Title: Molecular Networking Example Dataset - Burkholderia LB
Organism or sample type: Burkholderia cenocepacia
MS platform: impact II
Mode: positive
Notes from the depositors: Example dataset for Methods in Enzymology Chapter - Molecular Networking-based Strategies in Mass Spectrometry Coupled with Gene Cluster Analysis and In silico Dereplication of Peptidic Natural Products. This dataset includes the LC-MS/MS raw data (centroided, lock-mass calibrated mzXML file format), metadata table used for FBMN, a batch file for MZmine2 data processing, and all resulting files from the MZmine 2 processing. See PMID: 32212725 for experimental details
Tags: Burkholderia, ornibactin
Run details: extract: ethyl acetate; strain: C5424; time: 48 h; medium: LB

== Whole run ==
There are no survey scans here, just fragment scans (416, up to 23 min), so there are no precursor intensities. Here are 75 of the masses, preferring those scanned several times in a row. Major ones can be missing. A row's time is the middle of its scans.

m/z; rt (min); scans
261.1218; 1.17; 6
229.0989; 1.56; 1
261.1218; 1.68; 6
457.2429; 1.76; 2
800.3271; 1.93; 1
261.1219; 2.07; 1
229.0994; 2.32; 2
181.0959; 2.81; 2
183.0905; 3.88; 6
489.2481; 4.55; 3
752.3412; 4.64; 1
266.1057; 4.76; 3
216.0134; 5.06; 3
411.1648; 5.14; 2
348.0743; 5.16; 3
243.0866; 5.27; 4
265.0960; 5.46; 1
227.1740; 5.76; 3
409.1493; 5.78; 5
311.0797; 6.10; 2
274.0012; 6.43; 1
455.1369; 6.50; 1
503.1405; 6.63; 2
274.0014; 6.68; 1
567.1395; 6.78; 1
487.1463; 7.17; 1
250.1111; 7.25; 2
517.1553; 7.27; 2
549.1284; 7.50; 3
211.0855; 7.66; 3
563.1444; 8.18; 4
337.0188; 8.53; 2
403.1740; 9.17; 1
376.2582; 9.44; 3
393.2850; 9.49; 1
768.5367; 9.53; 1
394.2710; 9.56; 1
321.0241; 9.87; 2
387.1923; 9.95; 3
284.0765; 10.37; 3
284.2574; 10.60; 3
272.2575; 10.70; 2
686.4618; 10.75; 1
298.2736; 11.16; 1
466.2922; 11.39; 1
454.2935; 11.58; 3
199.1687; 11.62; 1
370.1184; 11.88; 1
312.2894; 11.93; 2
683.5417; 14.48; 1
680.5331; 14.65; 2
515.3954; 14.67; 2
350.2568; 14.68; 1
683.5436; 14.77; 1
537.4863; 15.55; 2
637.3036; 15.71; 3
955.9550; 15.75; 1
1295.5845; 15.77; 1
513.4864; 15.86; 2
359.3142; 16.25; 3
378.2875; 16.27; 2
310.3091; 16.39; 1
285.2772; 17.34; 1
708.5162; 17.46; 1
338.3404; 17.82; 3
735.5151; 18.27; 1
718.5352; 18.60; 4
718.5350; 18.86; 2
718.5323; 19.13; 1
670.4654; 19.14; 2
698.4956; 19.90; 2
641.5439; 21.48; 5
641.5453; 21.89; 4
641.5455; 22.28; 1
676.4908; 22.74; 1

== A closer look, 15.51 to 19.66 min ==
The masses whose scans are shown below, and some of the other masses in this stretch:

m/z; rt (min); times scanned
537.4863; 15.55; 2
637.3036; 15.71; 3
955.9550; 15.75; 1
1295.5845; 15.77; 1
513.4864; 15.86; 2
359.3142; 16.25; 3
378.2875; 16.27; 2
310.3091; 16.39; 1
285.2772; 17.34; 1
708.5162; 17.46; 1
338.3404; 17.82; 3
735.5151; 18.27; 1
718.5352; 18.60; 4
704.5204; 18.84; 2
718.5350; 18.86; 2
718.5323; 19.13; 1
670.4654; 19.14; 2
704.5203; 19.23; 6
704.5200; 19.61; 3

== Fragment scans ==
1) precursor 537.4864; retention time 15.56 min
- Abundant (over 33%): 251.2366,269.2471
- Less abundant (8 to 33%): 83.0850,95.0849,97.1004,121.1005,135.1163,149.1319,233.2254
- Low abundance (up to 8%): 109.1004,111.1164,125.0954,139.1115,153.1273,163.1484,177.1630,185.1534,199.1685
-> Ion formula C34H65O4+; adduct and structure open.
Peak formulas, by exact mass:
m/z 269.2471 C17H33O2+
m/z 251.2366 C17H31O+
m/z 233.2254 C17H29+
m/z 199.1685 C12H23O2+
m/z 185.1534 C11H21O2+
m/z 177.1630 C13H21+
m/z 163.1484 C12H19+
m/z 153.1273 C10H17O+
m/z 149.1319 C11H17+
m/z 139.1115 C9H15O+
m/z 135.1163 C10H15+
m/z 125.0954 C8H13O+
m/z 121.1005 C9H13+
m/z 111.1164 C8H15+
m/z 109.1004 C8H13+
m/z 97.1004 C7H13+
m/z 95.0849 C7H11+
m/z 83.0850 C6H11+

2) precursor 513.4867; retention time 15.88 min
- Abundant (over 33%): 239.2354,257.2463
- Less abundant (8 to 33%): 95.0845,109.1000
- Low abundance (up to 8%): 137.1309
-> Ion formula C32H65O4+; adduct and structure open.
Peak formulas, by exact mass:
m/z 257.2463 C16H33O2+
m/z 239.2354 C16H31O+
m/z 137.1309 C10H17+
m/z 109.1000 C8H13+
m/z 95.0845 C7H11+

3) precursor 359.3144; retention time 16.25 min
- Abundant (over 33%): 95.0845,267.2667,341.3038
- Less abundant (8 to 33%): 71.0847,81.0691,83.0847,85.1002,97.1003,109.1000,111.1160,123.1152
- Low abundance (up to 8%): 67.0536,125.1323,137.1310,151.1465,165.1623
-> [M+H]+ of C21H42O4. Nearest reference: MG 18:0; the fit is partial. Branching and the place of the chain on the backbone are not determined.
Peak formulas, by exact mass:
m/z 341.3038 C21H41O3+ (H2O lost)
m/z 267.2667 C18H35O+ (C3H8O3 lost)
m/z 165.1623 C12H21+
m/z 151.1465 C11H19+
m/z 137.1310 C10H17+
m/z 125.1323 C9H17+
m/z 123.1152 C9H15+
m/z 111.1160 C8H15+
m/z 109.1000 C8H13+
m/z 97.1003 C7H13+
m/z 95.0845 C7H11+
m/z 85.1002 C6H13+
m/z 83.0847 C6H11+
m/z 81.0691 C6H9+
m/z 71.0847 C5H11+
m/z 67.0536 C5H7+

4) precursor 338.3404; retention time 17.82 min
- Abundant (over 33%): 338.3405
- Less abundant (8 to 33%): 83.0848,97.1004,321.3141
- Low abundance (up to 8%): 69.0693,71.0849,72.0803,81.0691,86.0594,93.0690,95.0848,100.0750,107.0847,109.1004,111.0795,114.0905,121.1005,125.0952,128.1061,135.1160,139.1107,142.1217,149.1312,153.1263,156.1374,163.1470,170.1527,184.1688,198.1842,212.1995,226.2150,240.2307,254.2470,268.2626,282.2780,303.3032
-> Ion C22H44NO+, likely [M+H]+ of C22H43NO; structure open.
Peak formulas, by exact mass:
m/z 338.3405 C22H44NO+ precursor
m/z 321.3141 C22H41O+ (NH3 lost)
m/z 303.3032 C22H39+ (H2O + NH3 lost)
m/z 282.2780 C18H36NO+ (C4H8 lost)
m/z 268.2626 C17H34NO+ (C5H10 lost)
m/z 254.2470 C16H32NO+ (C6H12 lost)
m/z 240.2307 C15H30NO+ (C7H14 lost)
m/z 226.2150 C14H28NO+
m/z 212.1995 C13H26NO+
m/z 198.1842 C12H24NO+
m/z 184.1688 C11H22NO+
m/z 170.1527 C10H20NO+
m/z 163.1470 C12H19+
m/z 156.1374 C9H18NO+
m/z 153.1263 C10H17O+
m/z 149.1312 C11H17+
m/z 142.1217 C8H16NO+
m/z 139.1107 C9H15O+
m/z 135.1160 C10H15+
m/z 128.1061 C7H14NO+
m/z 125.0952 C8H13O+
m/z 121.1005 C9H13+
m/z 114.0905 C6H12NO+
m/z 111.0795 C7H11O+
m/z 109.1004 C8H13+
m/z 107.0847 C8H11+
m/z 100.0750 C5H10NO+
m/z 97.1004 C7H13+
m/z 95.0848 C7H11+
m/z 93.0690 C7H9+
m/z 86.0594 C4H8NO+
m/z 83.0848 C6H11+
m/z 81.0691 C6H9+
m/z 72.0803 C4H10N+
m/z 71.0849 C5H11+
m/z 69.0693 C5H9+

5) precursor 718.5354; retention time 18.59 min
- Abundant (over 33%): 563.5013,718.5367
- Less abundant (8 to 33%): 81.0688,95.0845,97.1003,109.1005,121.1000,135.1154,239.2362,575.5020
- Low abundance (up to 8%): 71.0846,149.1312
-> Ion formula C39H77NO8P+; adduct and structure open.
Peak formulas, by exact mass:
m/z 718.5367 C39H77NO8P+ precursor
m/z 575.5020 C37H67O4+
m/z 563.5013 C36H67O4+
m/z 239.2362 C16H31O+
m/z 149.1312 C11H17+
m/z 135.1154 C10H15+
m/z 121.1000 C9H13+
m/z 109.1005 C8H13+
m/z 97.1003 C7H13+
m/z 95.0845 C7H11+
m/z 81.0688 C6H9+
m/z 71.0846 C5H11+

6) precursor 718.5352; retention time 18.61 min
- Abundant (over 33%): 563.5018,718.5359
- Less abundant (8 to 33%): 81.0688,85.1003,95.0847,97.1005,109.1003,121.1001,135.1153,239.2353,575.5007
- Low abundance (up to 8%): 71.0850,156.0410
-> Ion formula C39H77NO8P+; adduct and structure open. Class: Glycerophospholipids.
Peak formulas, by exact mass:
m/z 718.5359 C39H77NO8P+ precursor
m/z 575.5007 C37H67O4+
m/z 563.5018 C36H67O4+
m/z 239.2353 C16H31O+
m/z 156.0410 C3H11NO4P+
m/z 135.1153 C10H15+
m/z 121.1001 C9H13+
m/z 109.1003 C8H13+
m/z 97.1005 C7H13+
m/z 95.0847 C7H11+
m/z 85.1003 C6H13+
m/z 81.0688 C6H9+
m/z 71.0850 C5H11+

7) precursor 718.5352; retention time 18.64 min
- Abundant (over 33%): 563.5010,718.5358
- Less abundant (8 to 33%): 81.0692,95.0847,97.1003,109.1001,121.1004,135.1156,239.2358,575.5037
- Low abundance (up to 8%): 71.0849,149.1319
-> Ion formula C39H77NO8P+; adduct and structure open.
Peak formulas, by exact mass:
m/z 718.5358 C39H77NO8P+ precursor
m/z 575.5037 C37H67O4+
m/z 563.5010 C36H67O4+
m/z 239.2358 C16H31O+
m/z 149.1319 C11H17+
m/z 135.1156 C10H15+
m/z 121.1004 C9H13+
m/z 109.1001 C8H13+
m/z 97.1003 C7H13+
m/z 95.0847 C7H11+
m/z 81.0692 C6H9+

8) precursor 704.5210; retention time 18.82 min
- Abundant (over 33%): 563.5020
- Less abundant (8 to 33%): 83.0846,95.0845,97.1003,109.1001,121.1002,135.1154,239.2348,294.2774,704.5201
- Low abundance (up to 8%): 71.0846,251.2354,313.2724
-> Fragments are those of a phosphatidylethanolamine. Mass fits PE 33:1, C38H74NO8P, as [M+H]+.
Peak formulas, by exact mass:
m/z 704.5201 C38H75NO8P+ precursor
m/z 563.5020 C36H67O4+
m/z 313.2724 C19H37O3+
m/z 294.2774 C19H36NO+
m/z 251.2354 C17H31O+
m/z 239.2348 C16H31O+
m/z 135.1154 C10H15+
m/z 121.1002 C9H13+
m/z 109.1001 C8H13+
m/z 97.1003 C7H13+
m/z 95.0845 C7H11+
m/z 83.0846 C6H11+
m/z 71.0846 C5H11+

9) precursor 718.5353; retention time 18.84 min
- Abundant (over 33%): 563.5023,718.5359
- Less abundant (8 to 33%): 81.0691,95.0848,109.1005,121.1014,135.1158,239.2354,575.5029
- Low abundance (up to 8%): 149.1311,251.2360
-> Ion formula C39H77NO8P+; adduct and structure open.
Peak formulas, by exact mass:
m/z 718.5359 C39H77NO8P+ precursor
m/z 575.5029 C37H67O4+
m/z 563.5023 C36H67O4+
m/z 239.2354 C16H31O+
m/z 149.1311 C11H17+
m/z 135.1158 C10H15+
m/z 121.1014 C9H13+
m/z 109.1005 C8H13+
m/z 95.0848 C7H11+
m/z 81.0691 C6H9+

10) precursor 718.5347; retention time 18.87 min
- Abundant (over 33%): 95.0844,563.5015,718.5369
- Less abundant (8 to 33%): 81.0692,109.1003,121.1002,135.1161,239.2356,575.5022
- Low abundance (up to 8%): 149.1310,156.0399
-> Ion formula C39H77NO8P+; adduct and structure open. Class: Glycerophospholipids.
Peak formulas, by exact mass:
m/z 718.5369 C39H77NO8P+ precursor
m/z 575.5022 C37H67O4+
m/z 563.5015 C36H67O4+
m/z 239.2356 C16H31O+
m/z 156.0399 C3H11NO4P+
m/z 149.1310 C11H17+
m/z 135.1161 C10H15+
m/z 121.1002 C9H13+
m/z 109.1003 C8H13+
m/z 95.0844 C7H11+
m/z 81.0692 C6H9+

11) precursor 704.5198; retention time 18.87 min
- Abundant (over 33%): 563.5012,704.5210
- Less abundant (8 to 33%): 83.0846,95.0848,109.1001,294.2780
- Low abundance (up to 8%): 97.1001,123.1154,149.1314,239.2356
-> Lipid: PE 33:1 (C38H74NO8P, [M+H]+).
Peak formulas, by exact mass:
m/z 704.5210 C38H75NO8P+ precursor
m/z 563.5012 C36H67O4+
m/z 294.2780 C19H36NO+
m/z 239.2356 C16H31O+
m/z 149.1314 C11H17+
m/z 123.1154 C9H15+
m/z 109.1001 C8H13+
m/z 97.1001 C7H13+
m/z 95.0848 C7H11+
m/z 83.0846 C6H11+

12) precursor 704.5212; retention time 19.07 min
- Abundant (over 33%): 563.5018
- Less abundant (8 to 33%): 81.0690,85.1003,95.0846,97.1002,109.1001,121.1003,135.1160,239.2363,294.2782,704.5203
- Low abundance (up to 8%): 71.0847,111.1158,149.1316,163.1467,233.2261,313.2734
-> phosphatidylethanolamine; PE 33:1; C38H74NO8P; [M+H]+. Only the total of carbons and double bonds is known.
Peak formulas, by exact mass:
m/z 704.5203 C38H75NO8P+ precursor
m/z 563.5018 C36H67O4+
m/z 313.2734 C19H37O3+
m/z 294.2782 C19H36NO+
m/z 239.2363 C16H31O+
m/z 233.2261 C17H29+
m/z 149.1316 C11H17+
m/z 135.1160 C10H15+
m/z 121.1003 C9H13+
m/z 111.1158 C8H15+
m/z 109.1001 C8H13+
m/z 97.1002 C7H13+
m/z 95.0846 C7H11+
m/z 85.1003 C6H13+
m/z 81.0690 C6H9+
m/z 71.0847 C5H11+

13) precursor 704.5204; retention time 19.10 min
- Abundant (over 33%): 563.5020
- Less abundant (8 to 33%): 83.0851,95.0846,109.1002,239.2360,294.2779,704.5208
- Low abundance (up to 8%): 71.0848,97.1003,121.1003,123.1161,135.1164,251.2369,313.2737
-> Level 3: PE 33:1 | C38H74NO8P | [M+H]+.
Peak formulas, by exact mass:
m/z 704.5208 C38H75NO8P+ precursor
m/z 563.5020 C36H67O4+
m/z 313.2737 C19H37O3+
m/z 294.2779 C19H36NO+
m/z 239.2360 C16H31O+
m/z 135.1164 C10H15+
m/z 123.1161 C9H15+
m/z 121.1003 C9H13+
m/z 109.1002 C8H13+
m/z 97.1003 C7H13+
m/z 95.0846 C7H11+
m/z 83.0851 C6H11+
m/z 71.0848 C5H11+

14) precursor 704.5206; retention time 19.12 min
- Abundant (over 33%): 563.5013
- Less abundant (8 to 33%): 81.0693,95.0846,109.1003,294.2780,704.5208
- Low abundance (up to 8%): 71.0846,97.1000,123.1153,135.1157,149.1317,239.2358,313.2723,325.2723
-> phosphatidylethanolamine; PE 33:1; C38H74NO8P; [M+H]+. Only the total of carbons and double bonds is known.
Peak formulas, by exact mass:
m/z 704.5208 C38H75NO8P+ precursor
m/z 563.5013 C36H67O4+
m/z 313.2723 C19H37O3+
m/z 294.2780 C19H36NO+
m/z 239.2358 C16H31O+
m/z 135.1157 C10H15+
m/z 123.1153 C9H15+
m/z 109.1003 C8H13+
m/z 97.1000 C7H13+
m/z 95.0846 C7H11+
m/z 81.0693 C6H9+
m/z 71.0846 C5H11+

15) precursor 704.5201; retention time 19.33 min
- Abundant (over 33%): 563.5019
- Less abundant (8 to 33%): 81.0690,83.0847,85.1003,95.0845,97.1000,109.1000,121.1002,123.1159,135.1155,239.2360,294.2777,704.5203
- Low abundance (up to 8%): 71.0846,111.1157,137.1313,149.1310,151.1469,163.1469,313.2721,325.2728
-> Fragments are those of a phosphatidylethanolamine. Mass fits PE 33:1, C38H74NO8P, as [M+H]+. Only the total of carbons and double bonds is known.
Peak formulas, by exact mass:
m/z 704.5203 C38H75NO8P+ precursor
m/z 563.5019 C36H67O4+
m/z 325.2728 C20H37O3+
m/z 313.2721 C19H37O3+
m/z 294.2777 C19H36NO+
m/z 239.2360 C16H31O+
m/z 151.1469 C11H19+
m/z 149.1310 C11H17+
m/z 137.1313 C10H17+
m/z 135.1155 C10H15+
m/z 123.1159 C9H15+
m/z 121.1002 C9H13+
m/z 111.1157 C8H15+
m/z 109.1000 C8H13+
m/z 97.1000 C7H13+
m/z 95.0845 C7H11+
m/z 85.1003 C6H13+
m/z 83.0847 C6H11+
m/z 81.0690 C6H9+
m/z 71.0846 C5H11+

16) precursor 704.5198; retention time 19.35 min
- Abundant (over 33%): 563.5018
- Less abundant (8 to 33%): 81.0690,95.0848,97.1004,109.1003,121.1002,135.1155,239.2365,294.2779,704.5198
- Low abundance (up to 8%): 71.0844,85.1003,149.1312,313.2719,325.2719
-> [M+H]+ of PE 33:1, C38H74NO8P (rule-based lipid annotation).
Peak formulas, by exact mass:
m/z 704.5198 C38H75NO8P+ precursor
m/z 563.5018 C36H67O4+
m/z 294.2779 C19H36NO+
m/z 239.2365 C16H31O+
m/z 149.1312 C11H17+
m/z 135.1155 C10H15+
m/z 121.1002 C9H13+
m/z 109.1003 C8H13+
m/z 97.1004 C7H13+
m/z 95.0848 C7H11+
m/z 85.1003 C6H13+
m/z 81.0690 C6H9+
m/z 71.0844 C5H11+

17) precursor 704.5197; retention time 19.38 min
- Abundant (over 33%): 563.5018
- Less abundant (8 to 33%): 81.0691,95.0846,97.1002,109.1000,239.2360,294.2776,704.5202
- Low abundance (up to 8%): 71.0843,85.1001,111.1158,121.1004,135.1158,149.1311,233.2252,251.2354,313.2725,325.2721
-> Fragments are those of a phosphatidylethanolamine. Mass fits PE 33:1, C38H74NO8P, as [M+H]+. Only the total of carbons and double bonds is known.
Peak formulas, by exact mass:
m/z 704.5202 C38H75NO8P+ precursor
m/z 563.5018 C36H67O4+
m/z 325.2721 C20H37O3+
m/z 313.2725 C19H37O3+
m/z 294.2776 C19H36NO+
m/z 239.2360 C16H31O+
m/z 149.1311 C11H17+
m/z 135.1158 C10H15+
m/z 121.1004 C9H13+
m/z 109.1000 C8H13+
m/z 97.1002 C7H13+
m/z 95.0846 C7H11+
m/z 85.1001 C6H13+
m/z 81.0691 C6H9+
m/z 71.0843 C5H11+

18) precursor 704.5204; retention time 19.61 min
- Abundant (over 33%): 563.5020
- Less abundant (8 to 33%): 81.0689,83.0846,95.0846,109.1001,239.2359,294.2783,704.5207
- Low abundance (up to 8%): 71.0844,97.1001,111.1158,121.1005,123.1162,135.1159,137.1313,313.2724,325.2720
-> Fragments are those of a phosphatidylethanolamine. Mass fits PE 33:1, C38H74NO8P, as [M+H]+. Sum composition; the individual chains are not resolved.
Peak formulas, by exact mass:
m/z 704.5207 C38H75NO8P+ precursor
m/z 563.5020 C36H67O4+
m/z 313.2724 C19H37O3+
m/z 294.2783 C19H36NO+
m/z 239.2359 C16H31O+
m/z 135.1159 C10H15+
m/z 123.1162 C9H15+
m/z 121.1005 C9H13+
m/z 109.1001 C8H13+
m/z 97.1001 C7H13+
m/z 95.0846 C7H11+
m/z 83.0846 C6H11+
m/z 81.0689 C6H9+
m/z 71.0844 C5H11+

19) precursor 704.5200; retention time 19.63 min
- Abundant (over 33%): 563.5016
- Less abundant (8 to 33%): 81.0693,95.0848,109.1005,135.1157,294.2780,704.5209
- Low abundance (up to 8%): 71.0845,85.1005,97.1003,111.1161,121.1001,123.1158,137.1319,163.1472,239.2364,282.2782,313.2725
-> [M+H]+ of PE 33:1, C38H74NO8P (rule-based lipid annotation). Only the total of carbons and double bonds is known.
Peak formulas, by exact mass:
m/z 704.5209 C38H75NO8P+ precursor
m/z 563.5016 C36H67O4+
m/z 313.2725 C19H37O3+
m/z 294.2780 C19H36NO+
m/z 239.2364 C16H31O+
m/z 137.1319 C10H17+
m/z 135.1157 C10H15+
m/z 123.1158 C9H15+
m/z 121.1001 C9H13+
m/z 109.1005 C8H13+
m/z 97.1003 C7H13+
m/z 95.0848 C7H11+
m/z 85.1005 C6H13+
m/z 81.0693 C6H9+

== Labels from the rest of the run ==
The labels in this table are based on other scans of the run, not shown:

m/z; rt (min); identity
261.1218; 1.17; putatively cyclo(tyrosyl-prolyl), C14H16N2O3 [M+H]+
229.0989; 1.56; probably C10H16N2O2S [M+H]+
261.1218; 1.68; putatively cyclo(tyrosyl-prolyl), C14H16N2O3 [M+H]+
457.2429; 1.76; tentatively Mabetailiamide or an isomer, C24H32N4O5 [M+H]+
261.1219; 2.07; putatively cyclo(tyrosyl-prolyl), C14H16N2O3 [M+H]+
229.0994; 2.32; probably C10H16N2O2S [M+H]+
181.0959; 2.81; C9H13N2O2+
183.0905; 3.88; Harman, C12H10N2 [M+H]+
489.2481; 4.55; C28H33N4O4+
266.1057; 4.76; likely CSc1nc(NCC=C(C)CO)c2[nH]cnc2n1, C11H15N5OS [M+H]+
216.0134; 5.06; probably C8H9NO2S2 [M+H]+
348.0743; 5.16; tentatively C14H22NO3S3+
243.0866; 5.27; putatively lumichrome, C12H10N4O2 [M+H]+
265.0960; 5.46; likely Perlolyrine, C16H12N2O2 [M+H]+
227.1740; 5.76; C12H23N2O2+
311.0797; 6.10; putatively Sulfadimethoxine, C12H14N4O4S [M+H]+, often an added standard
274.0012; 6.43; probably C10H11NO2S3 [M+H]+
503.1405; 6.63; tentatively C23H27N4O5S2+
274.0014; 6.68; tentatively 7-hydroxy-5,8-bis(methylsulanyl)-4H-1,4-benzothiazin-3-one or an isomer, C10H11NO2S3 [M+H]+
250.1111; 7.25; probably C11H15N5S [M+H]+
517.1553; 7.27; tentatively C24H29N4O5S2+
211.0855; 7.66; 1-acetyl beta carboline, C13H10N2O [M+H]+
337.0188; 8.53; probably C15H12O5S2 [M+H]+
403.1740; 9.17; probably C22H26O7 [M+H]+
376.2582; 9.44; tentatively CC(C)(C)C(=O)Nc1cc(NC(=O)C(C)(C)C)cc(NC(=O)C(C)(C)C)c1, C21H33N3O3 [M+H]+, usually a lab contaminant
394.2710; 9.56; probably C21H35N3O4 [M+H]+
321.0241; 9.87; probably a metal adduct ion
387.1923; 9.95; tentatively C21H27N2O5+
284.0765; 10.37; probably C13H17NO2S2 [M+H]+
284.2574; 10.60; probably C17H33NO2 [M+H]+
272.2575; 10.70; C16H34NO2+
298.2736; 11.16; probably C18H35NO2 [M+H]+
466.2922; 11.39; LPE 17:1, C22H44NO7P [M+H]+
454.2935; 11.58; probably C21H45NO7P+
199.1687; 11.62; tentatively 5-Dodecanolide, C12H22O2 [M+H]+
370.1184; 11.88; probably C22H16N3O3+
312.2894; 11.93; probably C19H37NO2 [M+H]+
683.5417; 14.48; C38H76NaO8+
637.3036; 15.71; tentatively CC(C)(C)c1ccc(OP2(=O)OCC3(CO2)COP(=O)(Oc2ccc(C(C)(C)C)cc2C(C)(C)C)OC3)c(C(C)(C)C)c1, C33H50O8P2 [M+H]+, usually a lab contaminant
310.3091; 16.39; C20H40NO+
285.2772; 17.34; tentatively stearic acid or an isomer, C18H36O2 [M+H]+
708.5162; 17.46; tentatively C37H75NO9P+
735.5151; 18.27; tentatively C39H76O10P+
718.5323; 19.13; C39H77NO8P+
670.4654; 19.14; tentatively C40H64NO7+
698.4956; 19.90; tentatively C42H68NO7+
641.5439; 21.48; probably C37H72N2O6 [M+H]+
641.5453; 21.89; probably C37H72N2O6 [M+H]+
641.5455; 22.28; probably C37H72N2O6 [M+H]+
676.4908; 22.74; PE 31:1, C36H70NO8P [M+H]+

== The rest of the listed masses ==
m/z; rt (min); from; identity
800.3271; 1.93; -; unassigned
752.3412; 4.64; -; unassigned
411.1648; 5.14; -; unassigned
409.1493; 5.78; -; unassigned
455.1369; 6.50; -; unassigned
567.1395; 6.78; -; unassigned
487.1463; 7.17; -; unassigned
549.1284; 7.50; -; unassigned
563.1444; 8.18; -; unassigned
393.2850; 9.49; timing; probably [M+NH4]+ of the molecule that gives 376.2582 (C21H33N3O3), usually a lab contaminant
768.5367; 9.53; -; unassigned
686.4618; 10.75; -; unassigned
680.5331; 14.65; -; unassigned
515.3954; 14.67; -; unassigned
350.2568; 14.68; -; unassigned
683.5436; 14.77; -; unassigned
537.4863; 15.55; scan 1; C34H65O4+
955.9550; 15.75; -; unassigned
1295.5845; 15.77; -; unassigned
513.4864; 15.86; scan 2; C32H65O4+
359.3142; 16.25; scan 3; tentatively MG 18:0 or an isomer, C21H42O4 [M+H]+
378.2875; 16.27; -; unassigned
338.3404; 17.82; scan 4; probably C22H43NO [M+H]+
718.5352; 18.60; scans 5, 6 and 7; C39H77NO8P+
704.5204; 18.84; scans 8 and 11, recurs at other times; PE 33:1, C38H74NO8P [M+H]+ (perhaps background, or a peak's tail)
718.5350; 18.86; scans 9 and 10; C39H77NO8P+
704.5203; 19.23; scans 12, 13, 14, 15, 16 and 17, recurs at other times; PE 33:1, C38H74NO8P [M+H]+ (perhaps background, or a peak's tail)
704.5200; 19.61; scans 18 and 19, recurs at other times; PE 33:1, C38H74NO8P [M+H]+ (perhaps background, or a peak's tail)

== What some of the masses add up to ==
- At 9.44 min, 2 masses probably come from one molecule, tentatively CC(C)(C)C(=O)Nc1cc(NC(=O)C(C)(C)C)cc(NC(=O)C(C)(C)C)c1 (C21H33N3O3), usually a lab contaminant: 376.2582 [M+H]+ and 393.2850 [M+NH4]+.